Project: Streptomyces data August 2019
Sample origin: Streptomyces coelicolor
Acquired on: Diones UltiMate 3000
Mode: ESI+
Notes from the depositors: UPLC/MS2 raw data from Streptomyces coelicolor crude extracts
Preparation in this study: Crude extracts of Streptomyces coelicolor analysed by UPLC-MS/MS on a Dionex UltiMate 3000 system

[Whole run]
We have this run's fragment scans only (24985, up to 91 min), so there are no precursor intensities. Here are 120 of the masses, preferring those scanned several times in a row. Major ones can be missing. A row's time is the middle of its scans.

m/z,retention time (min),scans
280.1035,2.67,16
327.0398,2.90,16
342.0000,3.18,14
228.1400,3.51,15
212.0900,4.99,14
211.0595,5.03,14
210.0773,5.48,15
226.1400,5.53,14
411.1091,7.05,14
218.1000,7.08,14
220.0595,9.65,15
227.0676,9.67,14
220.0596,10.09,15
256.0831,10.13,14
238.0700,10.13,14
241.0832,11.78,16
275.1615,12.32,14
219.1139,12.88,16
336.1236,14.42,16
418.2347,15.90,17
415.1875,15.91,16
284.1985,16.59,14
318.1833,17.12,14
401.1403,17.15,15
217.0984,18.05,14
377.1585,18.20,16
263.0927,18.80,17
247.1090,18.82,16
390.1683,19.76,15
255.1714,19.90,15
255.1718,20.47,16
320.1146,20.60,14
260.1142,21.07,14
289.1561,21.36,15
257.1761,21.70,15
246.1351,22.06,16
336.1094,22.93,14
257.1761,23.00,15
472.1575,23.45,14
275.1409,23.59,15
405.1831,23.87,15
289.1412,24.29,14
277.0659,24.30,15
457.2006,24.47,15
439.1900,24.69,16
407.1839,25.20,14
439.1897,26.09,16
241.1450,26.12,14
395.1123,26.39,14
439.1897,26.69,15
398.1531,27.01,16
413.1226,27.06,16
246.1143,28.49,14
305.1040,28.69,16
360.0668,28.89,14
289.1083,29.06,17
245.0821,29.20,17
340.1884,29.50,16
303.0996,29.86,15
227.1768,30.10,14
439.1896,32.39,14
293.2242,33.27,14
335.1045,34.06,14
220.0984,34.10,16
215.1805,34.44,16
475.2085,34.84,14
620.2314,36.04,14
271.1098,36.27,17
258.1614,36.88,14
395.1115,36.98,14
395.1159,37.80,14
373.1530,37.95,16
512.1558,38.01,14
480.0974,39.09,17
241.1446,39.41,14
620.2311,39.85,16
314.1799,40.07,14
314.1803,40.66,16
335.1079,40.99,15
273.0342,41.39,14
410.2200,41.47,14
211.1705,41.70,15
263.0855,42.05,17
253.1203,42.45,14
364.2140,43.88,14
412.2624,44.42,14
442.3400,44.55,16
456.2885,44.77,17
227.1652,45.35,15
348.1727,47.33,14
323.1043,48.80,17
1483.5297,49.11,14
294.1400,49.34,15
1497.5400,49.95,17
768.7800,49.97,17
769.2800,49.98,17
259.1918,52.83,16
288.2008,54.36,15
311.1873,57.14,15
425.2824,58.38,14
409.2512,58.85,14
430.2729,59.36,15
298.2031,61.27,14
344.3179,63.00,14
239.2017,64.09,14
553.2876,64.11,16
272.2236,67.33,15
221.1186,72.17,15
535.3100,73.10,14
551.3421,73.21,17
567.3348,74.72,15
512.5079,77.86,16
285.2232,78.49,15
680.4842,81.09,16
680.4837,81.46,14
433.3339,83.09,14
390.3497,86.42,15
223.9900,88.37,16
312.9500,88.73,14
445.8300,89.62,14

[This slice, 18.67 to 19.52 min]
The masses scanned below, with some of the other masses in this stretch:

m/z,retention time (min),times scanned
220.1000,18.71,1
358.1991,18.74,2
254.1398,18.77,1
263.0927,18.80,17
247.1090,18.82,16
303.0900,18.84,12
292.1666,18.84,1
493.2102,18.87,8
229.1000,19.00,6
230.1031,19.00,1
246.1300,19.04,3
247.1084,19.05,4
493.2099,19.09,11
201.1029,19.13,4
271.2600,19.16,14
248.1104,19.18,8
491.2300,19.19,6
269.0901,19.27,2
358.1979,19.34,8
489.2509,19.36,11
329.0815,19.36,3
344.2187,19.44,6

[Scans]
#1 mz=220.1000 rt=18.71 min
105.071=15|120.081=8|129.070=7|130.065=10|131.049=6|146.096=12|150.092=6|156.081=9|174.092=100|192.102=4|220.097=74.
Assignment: Best ion formula, uncertain: C12H14NO3+.
Annotated peaks: 220.097 = C12H14NO3+ (precursor); 192.102 = C11H14NO2+ loss of CO; 174.092 = C11H12NO+ loss of CH2O2; 156.081 = C11H10N+ loss of CH2O2 + H2O; 150.092 = C9H12NO+ loss of C3H2O2; 146.096 = C10H12N+ loss of C2H2O3; 131.049 = C9H7O+ loss of C3H7NO2; 130.065 = C9H8N+ loss of C3H6O3; 129.070 = C10H9+ loss of C2H5NO3; 120.081 = C8H10N+; 105.071 = C8H9+

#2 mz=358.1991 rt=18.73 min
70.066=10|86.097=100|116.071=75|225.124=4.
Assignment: C16H28N3O6+; most likely C16H27N3O6 as [M+H]+. No structure assigned. Likely class: Carboxylic acids and derivatives.
Chance of each structure for C16H27N3O6 [M+H]+: CCC(C)C(NC(=O)C(CO)NC(C)=O)C(=O)N1CCCC1C(=O)O (in silico) 0.12; other 0.88
Annotated peaks: 225.124 = C11H17N2O3+; 116.071 = C5H10NO2+; 86.097 = C5H12N+; 70.066 = C4H8N+

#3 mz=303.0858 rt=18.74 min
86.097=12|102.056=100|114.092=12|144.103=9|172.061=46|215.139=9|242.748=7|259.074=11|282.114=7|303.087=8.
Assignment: Low-mass fragments fit 144.103 C7H14NO2+, 114.092 C6H12NO+, 102.056 C4H8NO2+, 86.097 C5H12N+. No confident formula. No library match.

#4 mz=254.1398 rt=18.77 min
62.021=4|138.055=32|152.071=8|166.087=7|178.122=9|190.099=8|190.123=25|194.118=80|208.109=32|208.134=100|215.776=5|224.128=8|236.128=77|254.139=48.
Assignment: C13H20NO4+; most likely C13H19NO4 as [M+H]+. No structure assigned.
Annotated peaks: 254.139 = C13H20NO4+ (precursor); 236.128 = C13H18NO3+ loss of H2O; 224.128 = C12H18NO3+ loss of CH2O; 208.134 = C12H18NO2+ loss of CH2O2; 208.109 = C12H16O3+•; 194.118 = C11H16NO2+ loss of C2H4O2; 190.123 = C12H16NO+ loss of CH2O2 + H2O; 178.122 = C11H16NO+ loss of C2H4O3; 166.087 = C9H12NO2+ loss of C4H8O2; 152.071 = C8H10NO2+; 138.055 = C7H8NO2+

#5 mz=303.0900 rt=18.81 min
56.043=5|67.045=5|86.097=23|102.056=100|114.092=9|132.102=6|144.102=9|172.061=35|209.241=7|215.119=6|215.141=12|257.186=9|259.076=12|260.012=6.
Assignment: Low-mass fragments fit 102.056 C4H8NO2+, 86.097 C5H12N+. Often a marker: 86.097 (leucine or isoleucine immonium); isomers are possible. No confident formula. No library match.

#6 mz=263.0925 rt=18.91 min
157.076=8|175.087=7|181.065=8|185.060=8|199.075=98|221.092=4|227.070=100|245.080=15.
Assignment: C14H15O5+; most likely C14H14O5 as [M+H]+. No structure assigned.
Annotated peaks: 245.080 = C14H13O4+ loss of H2O; 227.070 = C14H11O3+ loss of 2 H2O; 199.075 = C13H11O2+ loss of CH2O2 + H2O; 185.060 = C12H9O2+ loss of C2H6O3; 181.065 = C13H9O+

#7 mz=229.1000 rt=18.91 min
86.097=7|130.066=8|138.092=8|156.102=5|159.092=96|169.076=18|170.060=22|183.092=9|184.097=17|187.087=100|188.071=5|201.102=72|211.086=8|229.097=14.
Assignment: [M+H-H2O]+ of C13H14N2O3; best candidate, uncertain: N-Acetyltryptophan, CC(=O)NC(Cc1c[nH]c2ccccc12)C(=O)O. Likely class: Carboxylic acids and derivatives.
Chance of each structure for C13H14N2O3 [M+H-H2O]+: N-Acetyltryptophan, CC(=O)NC(Cc1c[nH]c2ccccc12)C(=O)O 0.69; other 0.31
Annotated peaks: 229.097 = C13H13N2O2+ (precursor); 211.086 = C13H11N2O+ loss of H2O; 201.102 = C12H13N2O+ loss of CO; 188.071 = C11H10NO2+ loss of C2H3N; 187.087 = C11H11N2O+ loss of C2H2O; 183.092 = C12H11N2+ loss of CH2O2; 170.060 = C11H8NO+ loss of C2H5NO; 169.076 = C11H9N2+ loss of C2H4O2; 159.092 = C10H11N2+ loss of C3H2O2; 130.066 = C9H8N+ loss of C4H5NO2

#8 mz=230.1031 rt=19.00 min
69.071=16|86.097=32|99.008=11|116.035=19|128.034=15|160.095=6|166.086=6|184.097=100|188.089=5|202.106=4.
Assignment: Tentatively 2-[[(Z)-3-carboxyprop-2-enoyl]amino]-3-methylpentanoic acid, CCC(C)C(NC(=O)C=CC(=O)O)C(=O)O or a related isomer (C10H15NO5, [M+H]+). Likely class: Carboxylic acids and derivatives.
Chance of each structure for C10H15NO5 [M+H]+: 2-[[(Z)-3-carboxyprop-2-enoyl]amino]-3-methylpentanoic acid, CCC(C)C(NC(=O)C=CC(=O)O)C(=O)O 0.35; other 0.65
Annotated peaks: 184.097 = C9H14NO3+ loss of CH2O2; 166.086 = C9H12NO2+ loss of CH2O2 + H2O; 128.034 = C5H6NO3+; 116.035 = C4H6NO3+; 99.008 = C4H3O3+; 86.097 = C5H12N+; 69.071 = C5H9+

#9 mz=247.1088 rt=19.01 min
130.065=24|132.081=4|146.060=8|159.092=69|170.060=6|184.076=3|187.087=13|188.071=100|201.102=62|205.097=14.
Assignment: [M+H]+ of N-Acetyltryptophan (C13H14N2O3); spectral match. CC(O)=NC(Cc1c[nH]c2ccccc12)C(=O)O. Compound class: Organic acids and derivatives > Carboxylic acids and derivatives.
Annotated peaks: 205.097 = C11H13N2O2+ loss of C2H2O; 201.102 = C12H13N2O+ loss of CH2O2; 188.071 = C11H10NO2+ from *C(Cc1c[nH]c2ccccc12)C(=O)O; 187.087 = C11H11N2O+ loss of C2H4O2; 184.076 = C12H10NO+ loss of CH5NO2; 170.060 = C11H8NO+ loss of C2H7NO2; 159.092 = C10H11N2+ tryptophan immonium; 146.060 = C9H8NO+; 132.081 = C9H10N+ from *Cc1c[nH]c2ccccc12; 130.065 = C9H8N+ indolylmethyl (quinolinium)

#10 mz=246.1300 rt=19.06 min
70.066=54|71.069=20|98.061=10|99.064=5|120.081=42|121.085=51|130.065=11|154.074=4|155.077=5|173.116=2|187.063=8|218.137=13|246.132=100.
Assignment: Low-mass fragments fit 130.065 C9H8N+, 120.081 C8H10N+, 70.066 C4H8N+. Often a marker: 130.065 (indole methylene), 120.081 (phenylalanine immonium), 70.066 (proline immonium); isomers are possible. No confident formula. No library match.

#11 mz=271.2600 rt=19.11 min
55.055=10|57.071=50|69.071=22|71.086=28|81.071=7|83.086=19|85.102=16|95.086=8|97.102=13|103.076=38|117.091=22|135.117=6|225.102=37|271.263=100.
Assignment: Low-mass fragments fit 71.086 C5H11+, 69.071 C5H9+, 57.071 C4H9+, 55.055 C4H7+. No confident formula. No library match.

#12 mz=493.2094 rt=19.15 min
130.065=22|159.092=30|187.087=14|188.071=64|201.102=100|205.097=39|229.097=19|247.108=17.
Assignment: Elutes with scan 9, and the two masses fit one molecule, C13H14N2O3, as [M+H]+ there and [2M+H]+ here. That would make the ion C26H29N4O6+.
Annotated peaks: 247.108 = C13H15N2O3+; 229.097 = C13H13N2O2+; 205.097 = C11H13N2O2+; 201.102 = C12H13N2O+; 188.071 = C11H10NO2+; 187.087 = C11H11N2O+; 159.092 = C10H11N2+; 130.065 = C9H8N+

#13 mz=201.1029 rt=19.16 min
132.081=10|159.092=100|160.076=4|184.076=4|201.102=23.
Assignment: The ion is C12H13N2O+. May be an in-source fragment.
Annotated peaks: 201.102 = C12H13N2O+ (precursor); 160.076 = C10H10NO+ loss of C2H3N; 159.092 = C10H11N2+ loss of C2H2O; 132.081 = C9H10N+ loss of C3H3NO

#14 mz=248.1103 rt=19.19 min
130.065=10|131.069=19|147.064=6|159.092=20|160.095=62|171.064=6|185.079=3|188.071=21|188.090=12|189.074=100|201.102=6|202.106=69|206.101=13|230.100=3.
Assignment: Low-mass fragments fit 130.065 C9H8N+. No confident formula. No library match.

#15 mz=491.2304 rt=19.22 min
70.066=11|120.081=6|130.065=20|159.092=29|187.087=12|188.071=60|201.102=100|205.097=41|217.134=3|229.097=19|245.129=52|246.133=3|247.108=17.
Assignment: The ion is C27H31N4O5+.
Annotated peaks: 247.108 = C13H15N2O3+; 245.129 = C14H17N2O2+; 229.097 = C13H13N2O2+; 205.097 = C11H13N2O2+; 201.102 = C12H13N2O+; 188.071 = C11H10NO2+; 187.087 = C11H11N2O+; 159.092 = C10H11N2+; 130.065 = C9H8N+; 120.081 = C8H10N+; 70.066 = C4H8N+

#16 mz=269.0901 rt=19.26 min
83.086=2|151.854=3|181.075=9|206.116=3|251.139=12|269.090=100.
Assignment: Best ion formula, uncertain: C13H14N2NaO3+. Another ion of the same compound would help confirm this.

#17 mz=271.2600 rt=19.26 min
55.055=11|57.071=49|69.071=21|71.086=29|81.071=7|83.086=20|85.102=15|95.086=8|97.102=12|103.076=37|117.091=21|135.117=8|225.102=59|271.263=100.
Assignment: Low-mass fragments fit 71.086 C5H11+, 69.071 C5H9+, 57.071 C4H9+. No confident formula. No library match.

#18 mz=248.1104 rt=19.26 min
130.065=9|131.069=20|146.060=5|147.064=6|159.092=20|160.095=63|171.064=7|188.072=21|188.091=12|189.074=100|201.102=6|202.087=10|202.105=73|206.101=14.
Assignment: Low-mass fragments fit 130.065 C9H8N+. No confident formula. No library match.

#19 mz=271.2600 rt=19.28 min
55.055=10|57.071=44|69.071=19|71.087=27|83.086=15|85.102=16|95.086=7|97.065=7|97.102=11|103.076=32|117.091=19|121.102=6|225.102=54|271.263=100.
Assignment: Low-mass fragments fit 71.087 C5H11+, 69.071 C5H9+, 57.071 C4H9+, 55.055 C4H7+. No confident formula. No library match.

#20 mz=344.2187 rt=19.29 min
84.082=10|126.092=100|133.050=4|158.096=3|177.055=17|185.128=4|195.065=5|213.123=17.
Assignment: Best ion formula, uncertain: C16H30N3O5+.
Annotated peaks: 213.123 = C10H17N2O3+; 185.128 = C9H17N2O2+; 177.055 = C10H9O3+; 126.092 = C7H12NO+; 84.082 = C5H10N+

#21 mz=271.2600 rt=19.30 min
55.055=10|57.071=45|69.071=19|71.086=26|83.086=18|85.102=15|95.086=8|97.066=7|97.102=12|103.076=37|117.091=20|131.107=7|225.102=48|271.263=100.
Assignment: Low-mass fragments fit 71.086 C5H11+, 69.071 C5H9+, 57.071 C4H9+, 55.055 C4H7+. No confident formula. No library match.

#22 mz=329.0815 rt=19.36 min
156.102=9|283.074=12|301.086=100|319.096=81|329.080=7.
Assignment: Best ion formula, uncertain: C21H13O4+.
Annotated peaks: 329.080 = C21H13O4+ (precursor); 301.086 = C20H13O3+ loss of CO

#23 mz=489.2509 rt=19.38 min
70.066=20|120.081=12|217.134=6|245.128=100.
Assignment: The ion is C28H33N4O4+. Likely class: Carboxylic acids and derivatives.
Annotated peaks: 245.128 = C14H17N2O2+; 217.134 = C13H17N2O+; 120.081 = C8H10N+; 70.066 = C4H8N+

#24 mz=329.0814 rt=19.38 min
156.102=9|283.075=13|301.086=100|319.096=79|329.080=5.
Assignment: Best ion formula, uncertain: C21H13O4+.
Annotated peaks: 329.080 = C21H13O4+ (precursor); 301.086 = C20H13O3+ loss of CO; 283.075 = C20H11O2+ loss of CH2O2

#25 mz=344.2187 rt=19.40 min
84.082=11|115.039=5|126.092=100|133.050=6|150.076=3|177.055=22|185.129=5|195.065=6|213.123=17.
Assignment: Best ion formula, uncertain: C16H30N3O5+.
Annotated peaks: 213.123 = C10H17N2O3+; 185.129 = C9H17N2O2+; 177.055 = C10H9O3+; 133.050 = C5H9O4+; 126.092 = C7H12NO+; 115.039 = C5H7O3+; 84.082 = C5H10N+

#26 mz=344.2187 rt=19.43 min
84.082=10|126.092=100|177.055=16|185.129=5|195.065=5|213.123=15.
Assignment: Best ion formula, uncertain: C16H30N3O5+.
Annotated peaks: 213.123 = C10H17N2O3+; 185.129 = C9H17N2O2+; 177.055 = C10H9O3+; 126.092 = C7H12NO+; 84.082 = C5H10N+

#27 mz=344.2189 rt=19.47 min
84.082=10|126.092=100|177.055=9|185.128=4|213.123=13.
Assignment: Best ion formula, uncertain: C16H30N3O5+.
Annotated peaks: 213.123 = C10H17N2O3+; 177.055 = C10H9O3+; 126.092 = C7H12NO+; 84.082 = C5H10N+

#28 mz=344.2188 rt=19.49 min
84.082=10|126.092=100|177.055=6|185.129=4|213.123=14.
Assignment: Best ion formula, uncertain: C16H30N3O5+.
Annotated peaks: 213.123 = C10H17N2O3+; 185.129 = C9H17N2O2+; 177.055 = C10H9O3+; 126.092 = C7H12NO+; 84.082 = C5H10N+

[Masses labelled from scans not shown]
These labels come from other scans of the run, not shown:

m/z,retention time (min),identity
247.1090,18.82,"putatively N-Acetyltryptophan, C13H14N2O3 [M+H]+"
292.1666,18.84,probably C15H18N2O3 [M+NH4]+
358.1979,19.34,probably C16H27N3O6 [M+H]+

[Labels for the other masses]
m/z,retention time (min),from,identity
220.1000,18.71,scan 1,tentatively C12H14NO3+
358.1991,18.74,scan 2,probably C16H27N3O6 [M+H]+
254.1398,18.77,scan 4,probably C13H19NO4 [M+H]+
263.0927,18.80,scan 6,probably C14H14O5 [M+H]+
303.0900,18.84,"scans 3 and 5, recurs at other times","unknown (perhaps background, or a peak's tail)"
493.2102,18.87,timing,probably [2M+H]+ of the molecule that gives 247.1090 (putatively N-Acetyltryptophan)
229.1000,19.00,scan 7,"tentatively N-Acetyltryptophan, C13H14N2O3 [M+H-H2O]+"
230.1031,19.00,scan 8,"tentatively 2-[[(Z)-3-carboxyprop-2-enoyl]amino]-3-methylpentanoic acid or an isomer, C10H15NO5 [M+H]+"
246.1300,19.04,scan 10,unknown
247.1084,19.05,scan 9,"putatively N-Acetyltryptophan, C13H14N2O3 [M+H]+"
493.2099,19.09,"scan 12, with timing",probably [2M+H]+ of the molecule that gives 247.1084 (putatively N-Acetyltryptophan)
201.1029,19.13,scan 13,C12H13N2O+
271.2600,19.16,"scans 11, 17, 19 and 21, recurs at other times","unknown (perhaps background, or a peak's tail)"
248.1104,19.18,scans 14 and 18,unknown
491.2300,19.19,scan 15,C27H31N4O5+
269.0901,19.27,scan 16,tentatively C13H14N2NaO3+
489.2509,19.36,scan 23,C28H33N4O4+
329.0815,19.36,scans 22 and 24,tentatively C21H13O4+
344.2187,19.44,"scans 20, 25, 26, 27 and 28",tentatively C16H30N3O5+

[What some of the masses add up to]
- At 18.82 min, 2 masses probably come from one molecule, putatively N-Acetyltryptophan (C13H14N2O3): 247.1090 [M+H]+ and 493.2102 [2M+H]+.
- At 19.05 min, 2 masses probably come from one molecule, putatively N-Acetyltryptophan (C13H14N2O3): 247.1084 [M+H]+ and 493.2099 [2M+H]+.